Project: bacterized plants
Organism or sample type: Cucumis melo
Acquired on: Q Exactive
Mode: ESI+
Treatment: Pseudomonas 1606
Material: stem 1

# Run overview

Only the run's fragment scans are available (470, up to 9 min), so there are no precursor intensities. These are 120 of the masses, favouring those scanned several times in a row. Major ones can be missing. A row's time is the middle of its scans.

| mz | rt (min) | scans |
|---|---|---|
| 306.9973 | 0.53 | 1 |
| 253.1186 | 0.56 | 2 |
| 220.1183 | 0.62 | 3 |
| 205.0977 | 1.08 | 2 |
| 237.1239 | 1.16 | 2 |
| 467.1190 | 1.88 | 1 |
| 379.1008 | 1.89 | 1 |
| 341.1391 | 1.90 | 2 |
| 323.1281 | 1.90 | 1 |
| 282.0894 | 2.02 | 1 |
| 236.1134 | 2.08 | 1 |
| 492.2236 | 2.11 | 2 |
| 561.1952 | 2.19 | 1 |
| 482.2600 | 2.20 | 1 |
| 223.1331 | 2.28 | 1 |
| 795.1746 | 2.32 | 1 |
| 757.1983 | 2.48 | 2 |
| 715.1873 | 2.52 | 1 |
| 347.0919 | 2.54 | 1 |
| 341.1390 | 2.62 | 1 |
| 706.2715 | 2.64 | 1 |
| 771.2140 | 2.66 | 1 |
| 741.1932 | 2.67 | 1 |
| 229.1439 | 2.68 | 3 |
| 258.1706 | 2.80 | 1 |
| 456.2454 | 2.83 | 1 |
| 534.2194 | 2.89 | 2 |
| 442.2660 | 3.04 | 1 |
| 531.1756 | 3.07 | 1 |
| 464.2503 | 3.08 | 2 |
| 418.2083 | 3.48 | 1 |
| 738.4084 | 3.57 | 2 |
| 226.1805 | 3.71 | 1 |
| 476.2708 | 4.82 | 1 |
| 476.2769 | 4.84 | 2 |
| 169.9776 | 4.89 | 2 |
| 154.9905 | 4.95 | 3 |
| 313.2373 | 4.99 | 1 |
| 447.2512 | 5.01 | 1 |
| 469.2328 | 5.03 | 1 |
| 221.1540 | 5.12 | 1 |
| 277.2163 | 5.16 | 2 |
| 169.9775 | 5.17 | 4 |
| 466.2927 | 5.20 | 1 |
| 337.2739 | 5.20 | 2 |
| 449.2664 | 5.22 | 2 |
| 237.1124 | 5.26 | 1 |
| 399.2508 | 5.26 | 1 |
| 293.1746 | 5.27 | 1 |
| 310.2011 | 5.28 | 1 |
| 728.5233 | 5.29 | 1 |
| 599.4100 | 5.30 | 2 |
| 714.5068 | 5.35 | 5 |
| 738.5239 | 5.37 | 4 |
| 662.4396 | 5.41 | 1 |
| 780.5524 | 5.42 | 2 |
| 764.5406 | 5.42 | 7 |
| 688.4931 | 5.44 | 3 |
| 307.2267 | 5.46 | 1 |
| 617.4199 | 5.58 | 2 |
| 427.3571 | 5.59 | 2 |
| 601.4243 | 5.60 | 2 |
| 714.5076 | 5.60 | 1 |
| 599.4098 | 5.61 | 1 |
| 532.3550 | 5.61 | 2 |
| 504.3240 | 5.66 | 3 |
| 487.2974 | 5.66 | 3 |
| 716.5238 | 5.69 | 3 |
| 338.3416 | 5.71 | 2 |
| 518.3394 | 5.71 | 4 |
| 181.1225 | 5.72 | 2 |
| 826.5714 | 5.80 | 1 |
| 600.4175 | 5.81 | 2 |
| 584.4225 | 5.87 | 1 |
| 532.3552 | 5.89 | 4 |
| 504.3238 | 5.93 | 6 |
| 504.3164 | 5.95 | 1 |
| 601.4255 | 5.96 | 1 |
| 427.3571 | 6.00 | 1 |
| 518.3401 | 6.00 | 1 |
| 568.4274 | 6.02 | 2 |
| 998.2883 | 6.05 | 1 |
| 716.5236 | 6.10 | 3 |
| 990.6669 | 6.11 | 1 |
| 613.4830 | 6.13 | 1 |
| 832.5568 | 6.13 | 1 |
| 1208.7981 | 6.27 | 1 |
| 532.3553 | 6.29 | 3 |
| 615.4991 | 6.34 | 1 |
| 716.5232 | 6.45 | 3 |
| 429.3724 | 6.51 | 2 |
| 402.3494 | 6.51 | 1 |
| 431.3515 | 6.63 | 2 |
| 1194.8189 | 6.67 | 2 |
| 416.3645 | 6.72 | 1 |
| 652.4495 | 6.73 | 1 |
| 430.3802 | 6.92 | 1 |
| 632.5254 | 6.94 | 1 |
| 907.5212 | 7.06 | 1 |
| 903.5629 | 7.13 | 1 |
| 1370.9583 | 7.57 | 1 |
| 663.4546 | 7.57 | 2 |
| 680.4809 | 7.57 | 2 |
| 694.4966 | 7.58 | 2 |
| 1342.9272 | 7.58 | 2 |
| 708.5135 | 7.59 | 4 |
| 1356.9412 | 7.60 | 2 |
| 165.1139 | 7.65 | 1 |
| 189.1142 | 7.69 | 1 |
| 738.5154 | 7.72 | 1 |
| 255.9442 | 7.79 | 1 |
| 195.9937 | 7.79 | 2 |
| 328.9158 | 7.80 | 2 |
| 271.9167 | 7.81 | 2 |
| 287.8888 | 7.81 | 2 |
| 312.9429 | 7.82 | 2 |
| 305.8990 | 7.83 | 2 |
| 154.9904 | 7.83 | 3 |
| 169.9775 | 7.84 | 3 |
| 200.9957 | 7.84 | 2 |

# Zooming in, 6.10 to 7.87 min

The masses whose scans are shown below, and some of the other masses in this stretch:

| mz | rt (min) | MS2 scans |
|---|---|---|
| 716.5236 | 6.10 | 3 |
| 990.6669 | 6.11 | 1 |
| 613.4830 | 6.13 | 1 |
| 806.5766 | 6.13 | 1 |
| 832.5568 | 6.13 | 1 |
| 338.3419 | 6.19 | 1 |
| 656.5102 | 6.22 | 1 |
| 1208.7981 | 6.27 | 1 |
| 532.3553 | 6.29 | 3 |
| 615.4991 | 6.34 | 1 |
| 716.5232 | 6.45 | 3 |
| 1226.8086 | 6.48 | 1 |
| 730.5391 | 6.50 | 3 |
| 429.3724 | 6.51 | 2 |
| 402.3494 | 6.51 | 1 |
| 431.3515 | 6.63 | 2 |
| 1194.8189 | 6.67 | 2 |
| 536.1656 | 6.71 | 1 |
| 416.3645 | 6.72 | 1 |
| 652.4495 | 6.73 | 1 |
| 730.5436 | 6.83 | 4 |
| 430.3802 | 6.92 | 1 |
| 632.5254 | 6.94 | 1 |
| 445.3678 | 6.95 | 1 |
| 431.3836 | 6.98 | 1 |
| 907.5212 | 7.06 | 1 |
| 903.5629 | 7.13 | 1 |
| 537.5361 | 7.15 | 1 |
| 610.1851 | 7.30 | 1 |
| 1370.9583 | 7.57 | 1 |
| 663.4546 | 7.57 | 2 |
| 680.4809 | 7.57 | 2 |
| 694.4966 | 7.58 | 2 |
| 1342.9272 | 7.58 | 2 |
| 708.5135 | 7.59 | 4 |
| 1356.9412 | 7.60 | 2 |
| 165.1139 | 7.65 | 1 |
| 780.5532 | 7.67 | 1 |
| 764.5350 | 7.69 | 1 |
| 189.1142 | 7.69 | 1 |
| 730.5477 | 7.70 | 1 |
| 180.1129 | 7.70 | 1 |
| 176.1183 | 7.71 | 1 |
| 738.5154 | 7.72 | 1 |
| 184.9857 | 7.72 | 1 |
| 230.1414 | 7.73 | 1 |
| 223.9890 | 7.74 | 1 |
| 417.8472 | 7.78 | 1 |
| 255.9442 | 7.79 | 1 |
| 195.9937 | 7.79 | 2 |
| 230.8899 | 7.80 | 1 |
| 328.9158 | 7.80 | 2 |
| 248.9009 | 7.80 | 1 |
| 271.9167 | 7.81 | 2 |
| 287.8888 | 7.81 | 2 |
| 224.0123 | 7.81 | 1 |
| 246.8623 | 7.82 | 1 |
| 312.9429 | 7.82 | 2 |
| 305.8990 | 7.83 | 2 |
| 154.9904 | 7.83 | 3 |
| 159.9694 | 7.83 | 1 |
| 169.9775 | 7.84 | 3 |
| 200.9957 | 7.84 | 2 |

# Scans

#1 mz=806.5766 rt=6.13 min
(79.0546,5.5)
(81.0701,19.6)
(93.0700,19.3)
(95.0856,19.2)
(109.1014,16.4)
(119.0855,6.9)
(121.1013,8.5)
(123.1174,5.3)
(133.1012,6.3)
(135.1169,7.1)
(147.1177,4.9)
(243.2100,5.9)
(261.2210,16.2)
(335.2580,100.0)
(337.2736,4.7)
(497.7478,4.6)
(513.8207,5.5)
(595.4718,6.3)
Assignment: By mass alone: 135.1169 C10H15+, 133.1012 C10H13+, 123.1174 C9H15+, 121.1013 C9H13+, 119.0855 C9H11+, 109.1014 C8H13+, 95.0856 C7H11+, 93.0700 C7H9+, 81.0701 C6H9+, 79.0546 C6H7+.

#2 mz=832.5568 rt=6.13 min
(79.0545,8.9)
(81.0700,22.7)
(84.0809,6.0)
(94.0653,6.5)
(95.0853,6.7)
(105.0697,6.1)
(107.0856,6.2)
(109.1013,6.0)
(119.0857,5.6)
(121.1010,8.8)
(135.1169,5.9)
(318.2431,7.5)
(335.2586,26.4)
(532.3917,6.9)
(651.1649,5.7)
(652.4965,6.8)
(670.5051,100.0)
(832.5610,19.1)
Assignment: Precursor loses C6H10O5 to 670.5051. By mass alone: 135.1169 C10H15+, 121.1010 C9H13+, 119.0857 C9H11+, 109.1013 C8H13+, 107.0856 C8H11+, 105.0697 C8H9+, 95.0853 C7H11+, 94.0653 C6H8N+, 84.0809 C5H10N+, 81.0700 C6H9+, 79.0545 C6H7+.

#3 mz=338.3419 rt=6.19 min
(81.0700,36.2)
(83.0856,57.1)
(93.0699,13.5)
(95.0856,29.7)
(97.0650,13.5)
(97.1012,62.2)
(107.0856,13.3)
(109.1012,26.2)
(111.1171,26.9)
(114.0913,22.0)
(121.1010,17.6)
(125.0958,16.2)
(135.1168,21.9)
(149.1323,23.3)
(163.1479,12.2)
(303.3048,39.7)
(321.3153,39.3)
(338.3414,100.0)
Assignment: A weak lead: FA 22:1 amide, C22H43NO, [M+H]+.
Fragment ions:
- m/z 338.3414 precursor
- m/z 321.3153 C22H41O+ (loss of NH3)
- m/z 303.3048 C22H39+ (loss of H2O + NH3)
- m/z 163.1479 C12H19+
- m/z 149.1323 C11H17+
- m/z 135.1168 C10H15+
- m/z 125.0958 C8H13O+
- m/z 121.1010 C9H13+
- m/z 114.0913 C6H12NO+
- m/z 111.1171 C8H15+
- m/z 109.1012 C8H13+
- m/z 107.0856 C8H11+
- m/z 97.1012 C7H13+
- m/z 97.0650 C6H9O+
- m/z 95.0856 C7H11+
- m/z 93.0699 C7H9+
- m/z 83.0856 C6H11+
- m/z 81.0700 C6H9+

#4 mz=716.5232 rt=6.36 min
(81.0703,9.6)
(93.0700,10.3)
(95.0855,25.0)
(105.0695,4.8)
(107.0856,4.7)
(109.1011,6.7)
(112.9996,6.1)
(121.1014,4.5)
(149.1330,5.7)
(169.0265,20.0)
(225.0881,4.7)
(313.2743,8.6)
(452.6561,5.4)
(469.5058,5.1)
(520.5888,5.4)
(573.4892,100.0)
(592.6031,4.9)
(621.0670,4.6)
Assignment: Likely formula C39H71O8P ([M+NH4]+, ion C39H75NO8P+). Likely class: Glycerophospholipids.
Fragment ions:
- m/z 573.4892 C37H65O4+
- m/z 313.2743 C19H37O3+
- m/z 225.0881 C8H18O5P+
- m/z 169.0265 C4H10O5P+
- m/z 149.1330 C11H17+
- m/z 121.1014 C9H13+
- m/z 112.9996 CH6O4P+
- m/z 109.1011 C8H13+
- m/z 107.0856 C8H11+
- m/z 105.0695 C8H9+
- m/z 95.0855 C7H11+
- m/z 93.0700 C7H9+
- m/z 81.0703 C6H9+

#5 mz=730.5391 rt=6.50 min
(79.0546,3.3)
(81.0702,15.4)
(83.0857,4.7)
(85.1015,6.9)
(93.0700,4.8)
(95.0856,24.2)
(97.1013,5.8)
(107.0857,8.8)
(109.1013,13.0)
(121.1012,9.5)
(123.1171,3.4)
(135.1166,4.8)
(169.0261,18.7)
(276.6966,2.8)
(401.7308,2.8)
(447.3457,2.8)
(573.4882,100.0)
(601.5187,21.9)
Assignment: Best ion formula, uncertain: C40H77NO8P+.
Fragment ions:
- m/z 601.5187 C39H69O4+
- m/z 573.4882 C37H65O4+
- m/z 169.0261 C4H10O5P+
- m/z 135.1166 C10H15+
- m/z 121.1012 C9H13+
- m/z 109.1013 C8H13+
- m/z 107.0857 C8H11+
- m/z 97.1013 C7H13+
- m/z 95.0856 C7H11+
- m/z 93.0700 C7H9+
- m/z 85.1015 C6H13+
- m/z 83.0857 C6H11+
- m/z 81.0702 C6H9+

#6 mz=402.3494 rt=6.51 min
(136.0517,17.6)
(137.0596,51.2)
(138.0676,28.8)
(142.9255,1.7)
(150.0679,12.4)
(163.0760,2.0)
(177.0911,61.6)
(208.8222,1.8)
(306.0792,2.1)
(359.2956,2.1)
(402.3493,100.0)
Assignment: Tentative formulas, best first: C23H49NO2P+ 0.08.

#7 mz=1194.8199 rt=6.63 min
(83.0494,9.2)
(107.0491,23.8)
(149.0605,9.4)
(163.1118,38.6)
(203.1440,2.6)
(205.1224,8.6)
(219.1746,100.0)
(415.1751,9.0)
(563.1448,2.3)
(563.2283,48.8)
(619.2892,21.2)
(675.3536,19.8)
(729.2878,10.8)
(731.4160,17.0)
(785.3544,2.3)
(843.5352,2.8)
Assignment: [M+NH4]+ of C73H108O12, probably Antioxidant 1010, CC(C)(C)c1cc(CCC(=O)OCC(COC(=O)CCc2cc(C(C)(C)C)c(O)c(C(C)(C)C)c2)(COC(=O)CCc2cc(C(C)(C)C)c(O)c(C(C)(C)C)c2)COC(=O)CCc2cc(C(C)(C)C)c(O)c(C(C)(C)C)c2)cc(C(C)(C)C)c1O.
Candidates for C73H108O12 [M+NH4]+, with the chance of each:
- 0.85 Antioxidant 1010, CC(C)(C)c1cc(CCC(=O)OCC(COC(=O)CCc2cc(C(C)(C)C)c(O)c(C(C)(C)C)c2)(COC(=O)CCc2cc(C(C)(C)C)c(O)c(C(C)(C)C)c2)COC(=O)CCc2cc(C(C)(C)C)c(O)c(C(C)(C)C)c2)cc(C(C)(C)C)c1O
- 0.15 not listed
Fragment ions:
- m/z 731.4160 C44H59O9+
- m/z 729.2878 C41H45O12+
- m/z 675.3536 C40H51O9+
- m/z 415.1751 C23H27O7+
- m/z 219.1746 C15H23O+ from *Cc1cc(C(C)(C)C)c(O)c(C(C)(C)C)c1
- m/z 205.1224 C13H17O2+
- m/z 163.1118 C11H15O+
- m/z 149.0605 C9H9O2+
- m/z 107.0491 C7H7O+ hydroxybenzyl
- m/z 83.0494 C5H7O+

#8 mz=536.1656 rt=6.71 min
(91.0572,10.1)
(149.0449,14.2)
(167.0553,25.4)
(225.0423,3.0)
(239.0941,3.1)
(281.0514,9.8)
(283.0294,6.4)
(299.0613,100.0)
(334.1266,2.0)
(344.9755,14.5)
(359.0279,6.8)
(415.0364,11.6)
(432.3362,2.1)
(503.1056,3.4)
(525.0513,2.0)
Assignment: Likely siloxane background ion.

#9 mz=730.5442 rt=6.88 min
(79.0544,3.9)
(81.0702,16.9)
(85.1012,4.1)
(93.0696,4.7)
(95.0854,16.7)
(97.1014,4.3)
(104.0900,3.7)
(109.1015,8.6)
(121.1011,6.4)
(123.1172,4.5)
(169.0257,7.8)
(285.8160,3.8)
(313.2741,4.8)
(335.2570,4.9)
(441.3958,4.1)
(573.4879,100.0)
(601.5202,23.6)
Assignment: By mass alone: 121.1011 C9H13+, 109.1015 C8H13+, 95.0854 C7H11+, 81.0702 C6H9+. Tentative formulas, best first: C40H76NO10+ 0.23.

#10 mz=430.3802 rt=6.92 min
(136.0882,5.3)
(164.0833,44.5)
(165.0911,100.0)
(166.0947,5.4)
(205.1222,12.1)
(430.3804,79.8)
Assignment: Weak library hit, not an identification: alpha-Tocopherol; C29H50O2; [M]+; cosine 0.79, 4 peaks.

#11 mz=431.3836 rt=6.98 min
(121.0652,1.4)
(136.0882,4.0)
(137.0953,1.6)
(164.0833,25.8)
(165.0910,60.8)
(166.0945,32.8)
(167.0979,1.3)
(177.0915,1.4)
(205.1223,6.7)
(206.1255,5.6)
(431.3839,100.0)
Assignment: Tentative formulas, best first: C24H51N2O4+ 0.34.

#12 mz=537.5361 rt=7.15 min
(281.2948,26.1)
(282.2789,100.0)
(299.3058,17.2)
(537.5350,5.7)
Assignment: Likely N-[2-(hexadecanoylamino)ethyl]hexadecanamide, CCCCCCCCCCCCCCCC(=O)NCCNC(=O)CCCCCCCCCCCCCCC or a close isomer (C34H68N2O2, [M+H]+). Likely class: Fatty Acyls.
Fragment ions:
- m/z 537.5350 precursor
- m/z 299.3058 C18H39N2O+
- m/z 282.2789 C18H36NO+
- m/z 281.2948 C18H37N2+

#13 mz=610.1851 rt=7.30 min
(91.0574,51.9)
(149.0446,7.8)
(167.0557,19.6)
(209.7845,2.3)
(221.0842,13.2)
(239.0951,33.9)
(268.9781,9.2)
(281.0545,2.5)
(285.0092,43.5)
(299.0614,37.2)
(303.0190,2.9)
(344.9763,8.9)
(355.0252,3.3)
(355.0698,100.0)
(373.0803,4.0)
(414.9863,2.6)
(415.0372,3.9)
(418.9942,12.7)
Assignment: Likely siloxane background ion.

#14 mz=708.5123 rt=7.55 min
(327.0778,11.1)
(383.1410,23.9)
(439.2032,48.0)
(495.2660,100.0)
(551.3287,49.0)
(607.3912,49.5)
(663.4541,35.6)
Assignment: Precursor loses C2H7N to 663.4541. Tentative formulas, best first: C44H71NO4P+ 0.12.

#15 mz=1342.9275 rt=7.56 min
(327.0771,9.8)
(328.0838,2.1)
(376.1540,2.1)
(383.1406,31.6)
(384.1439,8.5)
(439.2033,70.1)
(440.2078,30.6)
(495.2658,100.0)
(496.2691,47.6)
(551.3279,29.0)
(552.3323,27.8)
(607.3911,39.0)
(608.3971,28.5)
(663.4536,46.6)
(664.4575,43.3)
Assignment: Best ion formula, uncertain: C84H130NO8P2+. Another ion of the same compound would help confirm this.

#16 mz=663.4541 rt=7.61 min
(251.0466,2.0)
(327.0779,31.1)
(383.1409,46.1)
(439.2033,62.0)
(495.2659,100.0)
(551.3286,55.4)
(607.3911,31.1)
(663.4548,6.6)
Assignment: Precursor loses C4H8 to 607.3911. Tentative formulas, best first: C42H64O4P+ 0.54; C44H59N2O3+ 0.11. If right, neutral C42H63O4P, [M+H]+. If C42H64O4P+: peaks explained: 607.3911 C38H56O4P+, 551.3286 C34H48O4P+, 495.2659 C30H40O4P+, 439.2033 C26H32O4P+, 383.1409 C22H24O4P+, 327.0779 C18H16O4P+.

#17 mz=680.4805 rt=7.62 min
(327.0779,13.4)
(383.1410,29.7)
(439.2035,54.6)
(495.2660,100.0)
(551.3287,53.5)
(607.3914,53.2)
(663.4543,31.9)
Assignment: [M+NH4]+ of C42H63O4P, probably Tris(2,4-di-tert-butylphenyl)phosphate, CC(C)(C)c1ccc(OP(=O)(Oc2ccc(C(C)(C)C)cc2C(C)(C)C)Oc2ccc(C(C)(C)C)cc2C(C)(C)C)c(C(C)(C)C)c1. Likely class: Organic phosphoric acids and derivatives.
Candidates for C42H63O4P [M+NH4]+, with the chance of each:
- 0.84 Tris(2,4-di-tert-butylphenyl)phosphate, CC(C)(C)c1ccc(OP(=O)(Oc2ccc(C(C)(C)C)cc2C(C)(C)C)Oc2ccc(C(C)(C)C)cc2C(C)(C)C)c(C(C)(C)C)c1
- 0.16 not listed
Fragment ions:
- m/z 663.4543 C42H64O4P+ (loss of NH3)
- m/z 607.3914 C38H56O4P+ (loss of C4H11N)
- m/z 551.3287 C34H48O4P+
- m/z 495.2660 C30H40O4P+
- m/z 439.2035 C26H32O4P+
- m/z 383.1410 C22H24O4P+
- m/z 327.0779 C18H16O4P+

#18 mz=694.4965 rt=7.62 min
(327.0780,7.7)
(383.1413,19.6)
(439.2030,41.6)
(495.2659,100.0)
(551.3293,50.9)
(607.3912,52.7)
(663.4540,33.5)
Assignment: Precursor loses CH5N to 663.4540. Tentative formulas, best first: C43H69NO4P+ 0.16.

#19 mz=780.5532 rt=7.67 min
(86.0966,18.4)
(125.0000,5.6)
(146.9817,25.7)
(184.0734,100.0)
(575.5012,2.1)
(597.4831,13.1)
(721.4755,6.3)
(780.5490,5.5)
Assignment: Probably PC 36:5, C44H78NO8P, as [M+H]+.
Fragment ions:
- m/z 780.5490 precursor
- m/z 597.4831 C32H70O7P+
- m/z 184.0734 C5H15NO4P+
- m/z 125.0000 C2H6O4P+
- m/z 86.0966 C5H12N+

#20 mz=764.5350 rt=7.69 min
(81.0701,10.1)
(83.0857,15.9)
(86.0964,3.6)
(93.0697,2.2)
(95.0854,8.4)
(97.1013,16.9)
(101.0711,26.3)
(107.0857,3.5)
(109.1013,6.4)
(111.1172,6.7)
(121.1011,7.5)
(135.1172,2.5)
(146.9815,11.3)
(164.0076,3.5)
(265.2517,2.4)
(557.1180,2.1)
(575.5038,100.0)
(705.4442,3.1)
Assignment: Best ion formula, uncertain: C40H77NO10P+.

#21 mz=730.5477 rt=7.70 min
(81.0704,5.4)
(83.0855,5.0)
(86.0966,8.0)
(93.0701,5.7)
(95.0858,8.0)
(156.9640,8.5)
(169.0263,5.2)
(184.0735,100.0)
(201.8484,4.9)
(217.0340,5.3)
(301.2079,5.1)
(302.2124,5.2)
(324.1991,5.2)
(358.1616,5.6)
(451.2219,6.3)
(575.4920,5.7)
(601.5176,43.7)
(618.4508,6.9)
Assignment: By mass alone: 95.0858 C7H11+, 93.0701 C7H9+, 86.0966 C5H12N+, 83.0855 C6H11+, 81.0704 C6H9+.

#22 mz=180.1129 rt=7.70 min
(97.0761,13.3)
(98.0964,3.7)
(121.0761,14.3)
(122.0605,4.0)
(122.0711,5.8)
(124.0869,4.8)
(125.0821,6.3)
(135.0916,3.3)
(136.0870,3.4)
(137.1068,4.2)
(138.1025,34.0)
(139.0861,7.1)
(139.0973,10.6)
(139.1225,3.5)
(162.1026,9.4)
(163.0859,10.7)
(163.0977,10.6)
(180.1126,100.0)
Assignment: Likely formula C9H13N3O ([M+H]+, ion C9H14N3O+).
Fragment ions:
- m/z 180.1126 precursor
- m/z 163.0859 C9H11N2O+ (loss of NH3)
- m/z 162.1026 C9H12N3+ (loss of H2O)
- m/z 139.0861 C7H11N2O+ (loss of C2H3N)
- m/z 138.1025 C7H12N3+ (loss of C2H2O)
- m/z 137.1068 C8H13N2+ (loss of HNCO)
- m/z 136.0870 C7H10N3+ (loss of C2H4O)
- m/z 135.0916 C8H11N2+ (loss of CH3NO)
- m/z 124.0869 C6H10N3+ (loss of C3H4O)
- m/z 122.0711 C6H8N3+ (loss of C3H6O)
- m/z 122.0605 C7H8NO+ (loss of C2H6N2)
- m/z 121.0761 C7H9N2+ (loss of C2H5NO)
- m/z 98.0964 C6H12N+ (loss of C3H2N2O)
- m/z 97.0761 C5H9N2+ (loss of C4H5NO)

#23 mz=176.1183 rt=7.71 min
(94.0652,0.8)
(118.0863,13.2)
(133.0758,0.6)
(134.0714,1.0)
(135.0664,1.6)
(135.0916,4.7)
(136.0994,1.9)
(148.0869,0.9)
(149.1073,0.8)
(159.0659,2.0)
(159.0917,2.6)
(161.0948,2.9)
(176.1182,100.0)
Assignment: Composition C10H14N3+; not identified further.

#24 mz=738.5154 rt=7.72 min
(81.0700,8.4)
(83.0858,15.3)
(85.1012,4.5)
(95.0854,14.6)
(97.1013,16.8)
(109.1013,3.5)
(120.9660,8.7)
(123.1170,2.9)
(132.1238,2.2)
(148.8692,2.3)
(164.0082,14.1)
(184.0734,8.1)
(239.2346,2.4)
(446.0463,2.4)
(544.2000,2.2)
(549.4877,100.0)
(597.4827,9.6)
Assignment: By mass alone: 97.1013 C7H13+, 95.0854 C7H11+, 83.0858 C6H11+, 81.0700 C6H9+.

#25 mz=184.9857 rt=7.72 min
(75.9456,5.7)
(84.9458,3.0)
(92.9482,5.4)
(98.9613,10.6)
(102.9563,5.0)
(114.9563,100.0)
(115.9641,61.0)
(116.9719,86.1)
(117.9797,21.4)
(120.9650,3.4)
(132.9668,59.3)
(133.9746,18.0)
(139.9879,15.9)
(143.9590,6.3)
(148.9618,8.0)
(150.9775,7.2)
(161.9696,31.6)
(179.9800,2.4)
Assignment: Likely inorganic or metal-containing ion.

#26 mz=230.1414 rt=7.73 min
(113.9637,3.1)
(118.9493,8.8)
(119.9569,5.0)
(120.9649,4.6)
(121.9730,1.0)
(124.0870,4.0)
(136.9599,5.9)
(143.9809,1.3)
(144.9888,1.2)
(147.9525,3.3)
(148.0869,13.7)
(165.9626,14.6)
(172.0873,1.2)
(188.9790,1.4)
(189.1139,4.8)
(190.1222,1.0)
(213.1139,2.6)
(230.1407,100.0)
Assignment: Best ion formula, uncertain: C12H16N5+. A better scan would help confirm this.

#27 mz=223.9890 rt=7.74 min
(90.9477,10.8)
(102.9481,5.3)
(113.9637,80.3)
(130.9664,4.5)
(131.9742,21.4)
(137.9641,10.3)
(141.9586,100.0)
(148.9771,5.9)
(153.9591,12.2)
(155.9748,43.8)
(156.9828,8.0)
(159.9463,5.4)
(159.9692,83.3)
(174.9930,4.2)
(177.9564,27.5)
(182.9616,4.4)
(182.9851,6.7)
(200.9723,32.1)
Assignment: Likely inorganic or metal-containing ion.

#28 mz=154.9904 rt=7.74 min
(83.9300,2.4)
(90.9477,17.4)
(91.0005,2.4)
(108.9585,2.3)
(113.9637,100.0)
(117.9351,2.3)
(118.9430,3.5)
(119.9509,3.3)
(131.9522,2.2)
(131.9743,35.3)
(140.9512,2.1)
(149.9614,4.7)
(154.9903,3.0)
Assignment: Likely inorganic or metal-containing ion.

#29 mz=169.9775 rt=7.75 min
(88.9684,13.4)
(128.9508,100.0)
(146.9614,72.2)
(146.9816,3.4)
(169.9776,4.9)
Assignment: Likely inorganic or metal-containing ion.

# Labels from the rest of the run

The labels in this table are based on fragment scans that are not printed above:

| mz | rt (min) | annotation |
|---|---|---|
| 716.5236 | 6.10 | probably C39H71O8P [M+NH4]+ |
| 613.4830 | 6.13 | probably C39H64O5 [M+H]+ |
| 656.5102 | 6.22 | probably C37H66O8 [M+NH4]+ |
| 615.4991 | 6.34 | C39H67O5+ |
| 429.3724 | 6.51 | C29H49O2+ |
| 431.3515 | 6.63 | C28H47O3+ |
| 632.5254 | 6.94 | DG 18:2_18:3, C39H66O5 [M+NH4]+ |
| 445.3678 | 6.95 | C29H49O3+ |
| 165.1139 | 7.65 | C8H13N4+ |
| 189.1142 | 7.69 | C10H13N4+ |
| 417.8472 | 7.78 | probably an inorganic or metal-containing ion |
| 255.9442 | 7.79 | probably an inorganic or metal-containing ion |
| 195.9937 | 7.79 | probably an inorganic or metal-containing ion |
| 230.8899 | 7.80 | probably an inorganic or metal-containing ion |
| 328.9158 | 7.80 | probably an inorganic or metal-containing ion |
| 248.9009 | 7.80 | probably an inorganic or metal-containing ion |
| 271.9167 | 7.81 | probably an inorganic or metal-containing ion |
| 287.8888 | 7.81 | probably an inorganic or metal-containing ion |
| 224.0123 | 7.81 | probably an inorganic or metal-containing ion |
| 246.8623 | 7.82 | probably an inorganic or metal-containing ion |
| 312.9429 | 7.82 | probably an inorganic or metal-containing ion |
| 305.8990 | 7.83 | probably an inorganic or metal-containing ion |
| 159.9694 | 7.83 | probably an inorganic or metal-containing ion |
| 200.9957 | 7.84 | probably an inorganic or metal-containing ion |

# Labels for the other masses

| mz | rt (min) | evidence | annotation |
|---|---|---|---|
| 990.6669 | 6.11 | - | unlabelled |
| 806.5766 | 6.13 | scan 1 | unlabelled |
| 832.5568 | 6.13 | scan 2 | unlabelled |
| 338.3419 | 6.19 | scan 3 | tentatively FA 22:1 amide, C22H43NO [M+H]+, usually a lab contaminant |
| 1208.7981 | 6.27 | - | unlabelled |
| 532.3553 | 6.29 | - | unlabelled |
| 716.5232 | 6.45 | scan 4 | probably C39H71O8P [M+NH4]+ |
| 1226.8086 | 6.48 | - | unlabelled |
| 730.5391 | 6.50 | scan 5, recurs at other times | tentatively C40H77NO8P+ (perhaps background, or a peak's tail) |
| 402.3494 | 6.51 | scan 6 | unlabelled |
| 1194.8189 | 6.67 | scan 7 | likely Antioxidant 1010, C73H108O12 [M+NH4]+, usually a lab contaminant |
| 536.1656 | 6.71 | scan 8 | probably a siloxane background ion |
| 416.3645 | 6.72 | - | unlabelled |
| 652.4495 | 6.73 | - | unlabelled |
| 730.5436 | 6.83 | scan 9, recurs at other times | unlabelled (perhaps background, or a peak's tail) |
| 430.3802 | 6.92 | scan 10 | unlabelled |
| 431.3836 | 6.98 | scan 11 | unlabelled |
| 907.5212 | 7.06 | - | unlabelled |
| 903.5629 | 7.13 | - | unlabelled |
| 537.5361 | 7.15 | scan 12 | likely N-[2-(hexadecanoylamino)ethyl]hexadecanamide or an isomer, C34H68N2O2 [M+H]+, usually a lab contaminant |
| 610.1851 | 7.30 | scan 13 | probably a siloxane background ion |
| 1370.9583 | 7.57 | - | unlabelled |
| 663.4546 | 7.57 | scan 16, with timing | probably [M+H]+ of the molecule that gives 680.4809 (likely Tris(2,4-di-tert-butylphenyl)phosphate), usually a lab contaminant |
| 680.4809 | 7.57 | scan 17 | likely Tris(2,4-di-tert-butylphenyl)phosphate, C42H63O4P [M+NH4]+, usually a lab contaminant |
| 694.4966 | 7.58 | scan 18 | unlabelled |
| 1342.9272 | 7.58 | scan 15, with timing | probably [2M+NH4]+ of the molecule that gives 680.4809 (likely Tris(2,4-di-tert-butylphenyl)phosphate), usually a lab contaminant |
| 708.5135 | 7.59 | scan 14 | unlabelled |
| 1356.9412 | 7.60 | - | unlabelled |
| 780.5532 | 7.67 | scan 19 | likely PC 36:5, C44H78NO8P [M+H]+ |
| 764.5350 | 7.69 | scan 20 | perhaps an isotope peak of C40H77NO10P+ |
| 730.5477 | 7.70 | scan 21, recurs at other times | unlabelled (perhaps background, or a peak's tail) |
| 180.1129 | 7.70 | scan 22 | probably C9H13N3O [M+H]+ |
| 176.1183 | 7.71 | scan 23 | probably C10H14N3+ |
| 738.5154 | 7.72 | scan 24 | unlabelled |
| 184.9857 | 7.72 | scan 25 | probably an inorganic or metal-containing ion |
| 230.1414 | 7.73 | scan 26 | tentatively C12H16N5+ |
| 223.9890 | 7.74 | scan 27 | probably an inorganic or metal-containing ion |
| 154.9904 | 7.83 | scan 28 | probably an inorganic or metal-containing ion |
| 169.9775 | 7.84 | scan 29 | probably an inorganic or metal-containing ion |

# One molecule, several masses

- At 7.57 min, 3 masses probably come from one molecule, likely Tris(2,4-di-tert-butylphenyl)phosphate (C42H63O4P), usually a lab contaminant: 680.4809 [M+NH4]+, 663.4546 [M+H]+ and 1342.9272 [2M+NH4]+.